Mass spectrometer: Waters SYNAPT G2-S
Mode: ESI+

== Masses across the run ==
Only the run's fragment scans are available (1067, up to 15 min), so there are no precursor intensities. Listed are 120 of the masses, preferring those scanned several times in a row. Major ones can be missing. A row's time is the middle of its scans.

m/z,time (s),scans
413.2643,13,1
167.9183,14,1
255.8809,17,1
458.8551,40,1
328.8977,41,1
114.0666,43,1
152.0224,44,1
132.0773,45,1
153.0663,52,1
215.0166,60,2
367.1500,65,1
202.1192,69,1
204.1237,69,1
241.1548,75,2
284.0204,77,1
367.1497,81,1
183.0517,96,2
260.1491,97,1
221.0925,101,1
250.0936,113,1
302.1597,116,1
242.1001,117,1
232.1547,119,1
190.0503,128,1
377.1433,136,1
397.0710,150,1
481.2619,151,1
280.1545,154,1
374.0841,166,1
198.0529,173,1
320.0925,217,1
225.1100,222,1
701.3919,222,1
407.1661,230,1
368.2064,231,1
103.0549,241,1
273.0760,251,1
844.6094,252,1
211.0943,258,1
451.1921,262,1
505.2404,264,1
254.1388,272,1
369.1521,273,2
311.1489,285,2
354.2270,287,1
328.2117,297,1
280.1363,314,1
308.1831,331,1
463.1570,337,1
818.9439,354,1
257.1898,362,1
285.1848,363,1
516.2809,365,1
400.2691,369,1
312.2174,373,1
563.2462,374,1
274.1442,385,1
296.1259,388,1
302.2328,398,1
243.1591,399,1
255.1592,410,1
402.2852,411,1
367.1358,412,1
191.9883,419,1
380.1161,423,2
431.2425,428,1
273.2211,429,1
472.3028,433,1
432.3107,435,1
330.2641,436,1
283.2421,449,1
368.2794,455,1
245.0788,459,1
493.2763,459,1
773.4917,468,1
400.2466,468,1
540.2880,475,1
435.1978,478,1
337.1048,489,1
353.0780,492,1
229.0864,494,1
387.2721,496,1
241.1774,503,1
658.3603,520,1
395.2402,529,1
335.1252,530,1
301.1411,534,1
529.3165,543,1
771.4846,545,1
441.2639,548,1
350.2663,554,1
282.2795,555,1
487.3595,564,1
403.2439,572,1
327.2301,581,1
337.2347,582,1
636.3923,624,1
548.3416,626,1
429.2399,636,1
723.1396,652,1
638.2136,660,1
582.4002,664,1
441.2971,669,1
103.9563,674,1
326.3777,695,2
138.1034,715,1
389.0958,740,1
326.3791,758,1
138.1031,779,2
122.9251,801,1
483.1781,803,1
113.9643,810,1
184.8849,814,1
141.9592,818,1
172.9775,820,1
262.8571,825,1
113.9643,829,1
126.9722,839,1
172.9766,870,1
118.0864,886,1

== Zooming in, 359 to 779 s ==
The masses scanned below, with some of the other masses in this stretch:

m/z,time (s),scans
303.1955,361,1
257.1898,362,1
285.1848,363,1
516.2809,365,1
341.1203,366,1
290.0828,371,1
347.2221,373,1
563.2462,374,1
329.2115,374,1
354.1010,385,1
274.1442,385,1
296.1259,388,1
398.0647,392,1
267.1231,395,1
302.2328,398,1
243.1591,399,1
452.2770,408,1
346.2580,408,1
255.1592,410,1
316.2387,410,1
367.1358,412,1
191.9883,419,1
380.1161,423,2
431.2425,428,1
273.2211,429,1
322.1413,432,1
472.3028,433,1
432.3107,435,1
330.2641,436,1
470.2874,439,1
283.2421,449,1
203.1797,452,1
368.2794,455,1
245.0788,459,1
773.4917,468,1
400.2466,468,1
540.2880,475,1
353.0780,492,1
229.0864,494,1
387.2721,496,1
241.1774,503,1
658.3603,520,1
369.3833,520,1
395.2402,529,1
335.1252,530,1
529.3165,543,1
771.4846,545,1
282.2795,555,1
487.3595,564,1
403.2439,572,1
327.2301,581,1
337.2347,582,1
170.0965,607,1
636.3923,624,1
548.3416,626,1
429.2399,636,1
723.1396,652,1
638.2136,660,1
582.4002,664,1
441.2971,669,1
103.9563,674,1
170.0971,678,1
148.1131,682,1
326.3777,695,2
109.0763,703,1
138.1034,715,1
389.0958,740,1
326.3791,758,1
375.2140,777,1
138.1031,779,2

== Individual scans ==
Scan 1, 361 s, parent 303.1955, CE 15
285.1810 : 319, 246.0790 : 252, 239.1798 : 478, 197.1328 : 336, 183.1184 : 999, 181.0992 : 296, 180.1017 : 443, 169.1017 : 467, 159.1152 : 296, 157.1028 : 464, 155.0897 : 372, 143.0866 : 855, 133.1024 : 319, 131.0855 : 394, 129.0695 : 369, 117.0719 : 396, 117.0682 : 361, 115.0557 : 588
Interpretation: Ion formula C19H27O3+; adduct and structure open. (p = 0.99).
Peaks: m/z 115.0557 C9H7+ (C10H20O3 lost); m/z 129.0695 C10H9+ (C9H18O3 lost); m/z 131.0855 C10H11+ (C9H16O3 lost); m/z 133.1024 C10H13+ (C9H14O3 lost); m/z 143.0866 C11H11+ (C8H16O3 lost); m/z 169.1017 C13H13+ (C6H14O3 lost); m/z 183.1184 C14H15+ (C5H12O3 lost); m/z 197.1328 C15H17+ (C4H10O3 lost); m/z 239.1798 C18H23+ (CH2O2 + H2O lost)

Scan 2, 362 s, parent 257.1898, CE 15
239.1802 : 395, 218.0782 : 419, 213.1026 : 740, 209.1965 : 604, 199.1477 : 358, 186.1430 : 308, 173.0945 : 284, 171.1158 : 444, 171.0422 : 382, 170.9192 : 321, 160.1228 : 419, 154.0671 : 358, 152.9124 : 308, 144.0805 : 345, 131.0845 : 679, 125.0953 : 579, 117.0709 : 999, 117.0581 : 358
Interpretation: Tentative composition C18H25O+. Much of the strong signal is not assigned to this ion.

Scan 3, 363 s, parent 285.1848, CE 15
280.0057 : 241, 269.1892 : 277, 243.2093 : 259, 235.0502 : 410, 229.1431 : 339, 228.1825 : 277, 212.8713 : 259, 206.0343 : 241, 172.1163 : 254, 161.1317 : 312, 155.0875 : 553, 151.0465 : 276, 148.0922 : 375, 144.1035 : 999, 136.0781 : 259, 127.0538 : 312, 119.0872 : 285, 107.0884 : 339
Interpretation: Tentative composition C19H25O2+. A better scan would help confirm this. Much of the strong signal is not assigned to this ion.

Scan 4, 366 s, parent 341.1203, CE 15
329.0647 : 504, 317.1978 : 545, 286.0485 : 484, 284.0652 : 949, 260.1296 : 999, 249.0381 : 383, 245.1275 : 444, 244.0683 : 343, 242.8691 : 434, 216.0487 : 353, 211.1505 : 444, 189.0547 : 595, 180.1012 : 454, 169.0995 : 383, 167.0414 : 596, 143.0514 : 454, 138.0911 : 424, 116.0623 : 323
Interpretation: No confident formula. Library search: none.

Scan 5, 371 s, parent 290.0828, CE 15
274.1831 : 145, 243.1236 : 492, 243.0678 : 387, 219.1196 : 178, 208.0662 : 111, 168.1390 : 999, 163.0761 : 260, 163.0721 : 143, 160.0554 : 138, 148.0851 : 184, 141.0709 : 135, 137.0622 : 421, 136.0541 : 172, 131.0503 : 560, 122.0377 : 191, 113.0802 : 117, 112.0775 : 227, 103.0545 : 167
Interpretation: Small ions: 141.0709 C11H9+, 103.0545 C8H7+. No confident formula. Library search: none.

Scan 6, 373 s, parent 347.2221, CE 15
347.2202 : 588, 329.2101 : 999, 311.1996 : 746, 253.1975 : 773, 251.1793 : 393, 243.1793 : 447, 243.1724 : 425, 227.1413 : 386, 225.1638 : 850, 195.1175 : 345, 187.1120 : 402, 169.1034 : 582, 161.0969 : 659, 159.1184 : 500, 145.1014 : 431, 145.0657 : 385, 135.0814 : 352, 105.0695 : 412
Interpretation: Ion formula C21H31O4+; adduct and structure open. (p = 0.99).
Peaks: m/z 105.0695 C8H9+; m/z 135.0814 C9H11O+; m/z 145.0657 C10H9O+; m/z 145.1014 C11H13+; m/z 161.0969 C11H13O+ (C10H18O3 lost); m/z 187.1120 C13H15O+ (C8H16O3 lost); m/z 225.1638 C17H21+ (C4H10O4 lost); m/z 227.1413 C16H19O+ (C5H12O3 lost); m/z 243.1724 C17H23O+ (C4H8O3 lost); m/z 251.1793 C19H23+; m/z 253.1975 C19H25+ (C2H6O4 lost); m/z 311.1996 C21H27O2+ (2 H2O lost); m/z 329.2101 C21H29O3+ (H2O lost); m/z 347.2202 C21H31O4+ precursor

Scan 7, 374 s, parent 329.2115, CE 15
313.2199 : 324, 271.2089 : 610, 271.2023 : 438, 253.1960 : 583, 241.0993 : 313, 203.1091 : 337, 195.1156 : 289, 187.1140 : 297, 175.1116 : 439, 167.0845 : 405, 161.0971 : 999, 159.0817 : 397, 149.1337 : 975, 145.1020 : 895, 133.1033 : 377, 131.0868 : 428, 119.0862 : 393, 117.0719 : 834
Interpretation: Ion formula C21H29O3+; adduct and structure open. (p = 0.97).
Peaks: m/z 119.0862 C9H11+; m/z 131.0868 C10H11+ (C11H18O3 lost); m/z 145.1020 C11H13+ (C10H16O3 lost); m/z 149.1337 C11H17+ (C10H12O3 lost); m/z 159.0817 C11H11O+ (C10H18O2 lost); m/z 161.0971 C11H13O+ (C10H16O2 lost); m/z 167.0845 C13H11+ (C8H18O3 lost); m/z 175.1116 C12H15O+ (C9H14O2 lost); m/z 195.1156 C15H15+ (C6H14O3 lost); m/z 253.1960 C19H25+ (C2H4O3 lost)
Candidates for C21H28O3 [M+H]+, with the chance of each: Pyrethrin I, C=CC=CCC1=C(C)C(OC(=O)C2C(C=C(C)C)C2(C)C)CC1=O, p=25%; not listed, p=75%

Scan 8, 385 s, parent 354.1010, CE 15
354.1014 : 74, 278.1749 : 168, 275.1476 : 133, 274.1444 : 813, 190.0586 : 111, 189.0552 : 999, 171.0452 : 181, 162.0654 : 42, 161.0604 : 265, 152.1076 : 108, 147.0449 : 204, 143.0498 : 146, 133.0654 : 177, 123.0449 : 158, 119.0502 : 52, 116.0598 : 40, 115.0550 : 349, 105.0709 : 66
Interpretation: Ion C16H20NO6S+, likely [M+H]+ of C16H19NO6S; structure open. (p = 0.98).
Peaks: m/z 105.0709 C8H9+; m/z 115.0550 C9H7+; m/z 119.0502 C8H7O+; m/z 123.0449 C7H7O2+; m/z 133.0654 C9H9O+; m/z 143.0498 C10H7O+; m/z 147.0449 C9H7O2+; m/z 152.1076 C9H14NO+; m/z 161.0604 C10H9O2+ (C6H11NO4S lost); m/z 171.0452 C11H7O2+ (C5H13NO4S lost); m/z 189.0552 C11H9O3+ (C5H11NO3S lost); m/z 274.1444 C16H20NO3+ (SO3 lost); m/z 354.1014 C16H20NO6S+ precursor
Candidates for C16H19NO6S [M+H]+, with the chance of each: O=C(C=CC=Cc1ccc(O)c(OS(=O)(=O)O)c1)N1CCCCC1 (in silico), p=8%; O=C(C=CC=Cc1ccc(OS(=O)(=O)O)c(O)c1)N1CCCCC1 (in silico), p=7%; not listed, p=85%

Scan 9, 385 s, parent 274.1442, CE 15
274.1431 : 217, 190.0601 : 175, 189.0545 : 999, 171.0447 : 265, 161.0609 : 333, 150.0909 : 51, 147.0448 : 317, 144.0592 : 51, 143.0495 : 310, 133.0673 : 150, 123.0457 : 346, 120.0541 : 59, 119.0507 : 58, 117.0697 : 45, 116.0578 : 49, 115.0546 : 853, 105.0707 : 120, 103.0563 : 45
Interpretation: Ion formula C16H20NO3+; adduct and structure open. (p = 1.00).
Peaks: m/z 105.0707 C8H9+ (C8H11NO3 lost); m/z 115.0546 C9H7+ (C7H13NO3 lost); m/z 117.0697 C9H9+ (C7H11NO3 lost); m/z 143.0495 C10H7O+ (C6H13NO2 lost); m/z 147.0448 C9H7O2+ (C7H13NO lost); m/z 150.0909 C9H12NO+ (C7H8O2 lost); m/z 161.0609 C10H9O2+ (C6H11NO lost); m/z 171.0447 C11H7O2+ (C5H13NO lost); m/z 189.0545 C11H9O3+ (C5H11N lost); m/z 274.1431 C16H20NO3+ precursor

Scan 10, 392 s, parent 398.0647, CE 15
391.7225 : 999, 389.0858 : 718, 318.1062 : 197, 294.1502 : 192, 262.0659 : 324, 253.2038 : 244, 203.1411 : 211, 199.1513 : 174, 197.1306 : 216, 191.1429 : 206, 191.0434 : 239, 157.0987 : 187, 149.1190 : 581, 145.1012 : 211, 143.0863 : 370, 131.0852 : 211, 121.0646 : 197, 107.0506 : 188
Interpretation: Small ions: 145.1012 C11H13+, 143.0863 C11H11+. No confident formula. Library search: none. The spectrum may be mixed.

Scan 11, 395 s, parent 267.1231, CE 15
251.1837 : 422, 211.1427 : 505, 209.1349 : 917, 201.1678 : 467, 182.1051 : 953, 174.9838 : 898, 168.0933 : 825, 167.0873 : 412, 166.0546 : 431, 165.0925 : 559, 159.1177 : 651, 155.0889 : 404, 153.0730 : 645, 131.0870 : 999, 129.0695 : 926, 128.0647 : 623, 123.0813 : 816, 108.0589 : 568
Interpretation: Tentative composition C14H19O5+. A better scan would help confirm this. Much of the strong signal is not assigned to this ion.

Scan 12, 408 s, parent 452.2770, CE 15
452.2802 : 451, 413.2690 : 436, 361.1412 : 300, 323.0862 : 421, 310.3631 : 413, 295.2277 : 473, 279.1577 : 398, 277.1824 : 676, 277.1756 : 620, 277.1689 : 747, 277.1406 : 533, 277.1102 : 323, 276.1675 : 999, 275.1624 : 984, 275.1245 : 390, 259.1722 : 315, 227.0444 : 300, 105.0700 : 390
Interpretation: Tentative composition C26H39NNaO4+. This ion alone may not settle the call. (p = 0.79).
Peaks: m/z 105.0700 C8H9+; m/z 275.1245 C14H20NaO4+ (C12H19N lost); m/z 277.1406 C14H22NaO4+ (C12H17N lost); m/z 277.1756 C15H26NaO3+ (C11H13NO lost); m/z 277.1824 C17H25O3+ (C9H14NNaO lost); m/z 295.2277 C18H31O3+ (C8H8NNaO lost); m/z 452.2802 C26H39NNaO4+ precursor

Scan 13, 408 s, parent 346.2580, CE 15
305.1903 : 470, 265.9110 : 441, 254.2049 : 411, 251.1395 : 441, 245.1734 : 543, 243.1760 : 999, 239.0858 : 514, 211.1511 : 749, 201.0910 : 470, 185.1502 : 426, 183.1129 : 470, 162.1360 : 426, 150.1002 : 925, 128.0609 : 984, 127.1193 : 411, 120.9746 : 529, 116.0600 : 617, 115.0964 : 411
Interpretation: Tentative composition C18H36NO5+. This ion alone may not settle the call. Much of the strong signal is not assigned to this ion.

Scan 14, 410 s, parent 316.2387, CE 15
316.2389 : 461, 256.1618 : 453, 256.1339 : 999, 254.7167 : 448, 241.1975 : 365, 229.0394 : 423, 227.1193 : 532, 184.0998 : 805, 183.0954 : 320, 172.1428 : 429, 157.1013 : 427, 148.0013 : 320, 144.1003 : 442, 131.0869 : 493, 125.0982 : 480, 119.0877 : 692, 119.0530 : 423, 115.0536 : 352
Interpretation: Small ions: 157.1013 C12H13+. No confident formula. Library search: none.

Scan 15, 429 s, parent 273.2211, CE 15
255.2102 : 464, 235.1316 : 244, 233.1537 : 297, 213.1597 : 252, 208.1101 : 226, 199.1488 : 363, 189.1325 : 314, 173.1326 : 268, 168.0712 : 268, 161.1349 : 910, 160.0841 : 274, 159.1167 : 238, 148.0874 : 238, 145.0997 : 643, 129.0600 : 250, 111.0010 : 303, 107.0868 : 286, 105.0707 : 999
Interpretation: Tentative composition C19H29O+. Much of the strong signal is not assigned to this ion.

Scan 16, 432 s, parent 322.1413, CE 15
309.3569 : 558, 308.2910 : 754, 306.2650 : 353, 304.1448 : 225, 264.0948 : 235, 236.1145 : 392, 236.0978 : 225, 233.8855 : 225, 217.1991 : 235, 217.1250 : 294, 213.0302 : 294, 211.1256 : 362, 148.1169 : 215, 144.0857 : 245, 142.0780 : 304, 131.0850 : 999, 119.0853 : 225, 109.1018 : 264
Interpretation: Tentative composition C18H19F3NO+. A better scan would help confirm this. Much of the strong signal is not assigned to this ion.

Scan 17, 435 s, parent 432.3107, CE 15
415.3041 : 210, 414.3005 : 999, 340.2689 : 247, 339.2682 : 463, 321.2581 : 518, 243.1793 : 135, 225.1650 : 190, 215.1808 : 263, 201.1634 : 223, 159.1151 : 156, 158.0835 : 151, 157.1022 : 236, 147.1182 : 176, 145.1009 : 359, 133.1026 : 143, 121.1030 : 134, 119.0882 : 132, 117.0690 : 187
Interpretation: Ion formula C26H42NO4+; adduct and structure open. (p = 1.00). Class: Steroids and steroid derivatives.
Peaks: m/z 117.0690 C9H9+; m/z 133.1026 C10H13+; m/z 145.1009 C11H13+; m/z 147.1182 C11H15+; m/z 157.1022 C12H13+; m/z 201.1634 C15H21+; m/z 215.1808 C16H23+; m/z 225.1650 C17H21+; m/z 321.2581 C24H33+; m/z 339.2682 C24H35O+ (C2H7NO3 lost); m/z 414.3005 C26H40NO3+ (H2O lost)

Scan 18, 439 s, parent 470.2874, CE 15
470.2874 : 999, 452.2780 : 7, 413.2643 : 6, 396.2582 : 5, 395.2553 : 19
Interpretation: Ion C26H41NNaO5+, likely [M+Na]+ of C26H41NO5; structure open. (p = 0.97). Class: Steroids and steroid derivatives.
Peaks: m/z 395.2553 C24H36NaO3+ (C2H5NO2 lost); m/z 413.2643 C24H38NaO4+ (C2H3NO lost); m/z 452.2780 C26H39NNaO4+ (H2O lost); m/z 470.2874 C26H41NNaO5+ precursor
Candidates for C26H41NO5 [M+Na]+, with the chance of each: CC(CCC(=O)NCC(=O)O)C1CCC2C3CCC4CC(=O)CCC4(C)C3CC(O)C12C (in silico), p=14%; not listed, p=86%

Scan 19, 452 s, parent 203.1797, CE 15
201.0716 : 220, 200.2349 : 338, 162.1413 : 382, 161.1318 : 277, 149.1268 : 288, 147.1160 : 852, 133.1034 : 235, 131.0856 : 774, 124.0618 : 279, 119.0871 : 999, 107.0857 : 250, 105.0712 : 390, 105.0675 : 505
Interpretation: Ion formula C15H23+; adduct and structure open. (p = 0.98).
Peaks: m/z 105.0712 C8H9+ (C7H14 lost); m/z 107.0857 C8H11+ (C7H12 lost); m/z 131.0856 C10H11+ (C5H12 lost); m/z 147.1160 C11H15+ (C4H8 lost); m/z 161.1318 C12H17+ (C3H6 lost)

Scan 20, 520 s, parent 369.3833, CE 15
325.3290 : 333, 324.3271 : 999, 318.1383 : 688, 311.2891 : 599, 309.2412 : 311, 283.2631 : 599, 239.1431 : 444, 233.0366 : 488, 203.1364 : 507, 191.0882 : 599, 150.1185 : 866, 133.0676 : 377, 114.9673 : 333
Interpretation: Tentative composition C23H49N2O+. A better scan would help confirm this. Much of the strong signal is not assigned to this ion.

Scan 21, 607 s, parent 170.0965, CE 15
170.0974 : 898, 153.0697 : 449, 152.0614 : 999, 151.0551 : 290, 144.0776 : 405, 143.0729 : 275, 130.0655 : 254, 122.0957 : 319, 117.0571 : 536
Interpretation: Ion formula C12H12N+; adduct and structure open. (p = 1.00).
Peaks: m/z 130.0655 C9H8N+ (C3H4 lost); m/z 153.0697 C12H9+ (NH3 lost); m/z 170.0974 C12H12N+ precursor

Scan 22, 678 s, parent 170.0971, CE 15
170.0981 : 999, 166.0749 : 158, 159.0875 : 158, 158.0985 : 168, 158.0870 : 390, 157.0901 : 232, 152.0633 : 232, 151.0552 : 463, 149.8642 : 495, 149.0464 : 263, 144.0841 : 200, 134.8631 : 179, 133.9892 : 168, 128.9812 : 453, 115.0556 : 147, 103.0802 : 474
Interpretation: Tentative composition C12H12N+. A better scan would help confirm this. Much of the strong signal is not assigned to this ion.

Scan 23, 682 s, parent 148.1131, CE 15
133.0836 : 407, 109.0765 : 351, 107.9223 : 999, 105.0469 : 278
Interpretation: Tentative composition C10H14N+. A better scan would help confirm this. Much of the strong signal is not assigned to this ion. The spectrum may be mixed.

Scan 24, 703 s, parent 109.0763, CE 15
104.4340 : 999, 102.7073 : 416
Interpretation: Tentative composition C6H9N2+. Possibly formed in the source. The spectrum may be mixed.

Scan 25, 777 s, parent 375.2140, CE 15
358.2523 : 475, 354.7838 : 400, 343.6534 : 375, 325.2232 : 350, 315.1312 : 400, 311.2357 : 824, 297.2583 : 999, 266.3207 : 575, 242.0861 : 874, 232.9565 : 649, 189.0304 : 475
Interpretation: Tentative composition C20H32NaO5+. Much of the strong signal is not assigned to this ion.

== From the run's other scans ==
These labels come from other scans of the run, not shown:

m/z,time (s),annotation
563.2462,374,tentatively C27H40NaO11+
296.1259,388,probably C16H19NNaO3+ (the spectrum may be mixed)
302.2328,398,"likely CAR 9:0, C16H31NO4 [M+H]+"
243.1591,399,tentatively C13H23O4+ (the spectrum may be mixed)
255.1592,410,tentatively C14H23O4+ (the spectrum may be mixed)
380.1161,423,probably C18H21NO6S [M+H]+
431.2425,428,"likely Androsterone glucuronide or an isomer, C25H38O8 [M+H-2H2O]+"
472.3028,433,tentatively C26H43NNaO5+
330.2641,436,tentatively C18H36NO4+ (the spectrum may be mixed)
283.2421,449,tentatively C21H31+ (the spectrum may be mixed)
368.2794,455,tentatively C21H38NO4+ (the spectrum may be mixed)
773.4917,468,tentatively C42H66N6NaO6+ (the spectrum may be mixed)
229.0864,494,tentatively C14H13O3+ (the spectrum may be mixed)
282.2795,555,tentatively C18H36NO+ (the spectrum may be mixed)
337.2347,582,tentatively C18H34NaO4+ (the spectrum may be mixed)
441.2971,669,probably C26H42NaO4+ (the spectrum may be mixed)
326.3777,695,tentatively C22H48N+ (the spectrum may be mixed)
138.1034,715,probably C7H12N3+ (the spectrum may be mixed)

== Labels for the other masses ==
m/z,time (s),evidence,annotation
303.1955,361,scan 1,C19H27O3+
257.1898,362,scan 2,tentatively C18H25O+ (the spectrum may be mixed)
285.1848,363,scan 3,tentatively C19H25O2+ (the spectrum may be mixed)
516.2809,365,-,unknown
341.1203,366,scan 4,unknown
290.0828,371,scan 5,unknown
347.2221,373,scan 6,C21H31O4+
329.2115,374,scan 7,C21H29O3+
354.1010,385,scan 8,probably C16H19NO6S [M+H]+
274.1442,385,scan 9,C16H20NO3+
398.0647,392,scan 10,unknown
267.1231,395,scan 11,tentatively C14H19O5+ (the spectrum may be mixed)
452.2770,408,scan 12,tentatively C26H39NNaO4+
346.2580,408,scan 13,tentatively C18H36NO5+ (the spectrum may be mixed)
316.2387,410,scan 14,unknown
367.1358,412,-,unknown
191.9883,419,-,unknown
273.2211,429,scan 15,tentatively C19H29O+ (the spectrum may be mixed)
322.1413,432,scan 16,tentatively C18H19F3NO+ (the spectrum may be mixed)
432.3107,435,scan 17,C26H42NO4+
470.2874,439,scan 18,probably C26H41NO5 [M+Na]+
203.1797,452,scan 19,C15H23+
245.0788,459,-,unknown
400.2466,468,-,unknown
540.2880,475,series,"probably an ethoxylated polymer, one of a series 44.026 Da apart in neutral mass"
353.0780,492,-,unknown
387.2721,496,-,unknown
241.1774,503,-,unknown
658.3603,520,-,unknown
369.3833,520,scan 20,tentatively C23H49N2O+ (the spectrum may be mixed)
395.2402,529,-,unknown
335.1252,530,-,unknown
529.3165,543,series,"probably an ethoxylated polymer, one of a series 44.026 Da apart in neutral mass"
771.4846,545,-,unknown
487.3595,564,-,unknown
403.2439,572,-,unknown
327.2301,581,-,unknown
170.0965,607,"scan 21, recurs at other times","C12H12N+ (perhaps background, or a peak's tail)"
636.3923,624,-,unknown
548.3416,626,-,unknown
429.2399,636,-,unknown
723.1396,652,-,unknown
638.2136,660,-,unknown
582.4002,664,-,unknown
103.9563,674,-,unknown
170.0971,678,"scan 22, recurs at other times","tentatively C12H12N+ (the spectrum may be mixed) (perhaps background, or a peak's tail)"
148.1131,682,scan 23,tentatively C10H14N+ (the spectrum may be mixed)
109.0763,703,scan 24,tentatively C6H9N2+ (the spectrum may be mixed)
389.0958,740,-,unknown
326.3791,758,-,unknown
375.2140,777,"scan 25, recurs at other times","tentatively C20H32NaO5+ (the spectrum may be mixed) (perhaps background, or a peak's tail)"
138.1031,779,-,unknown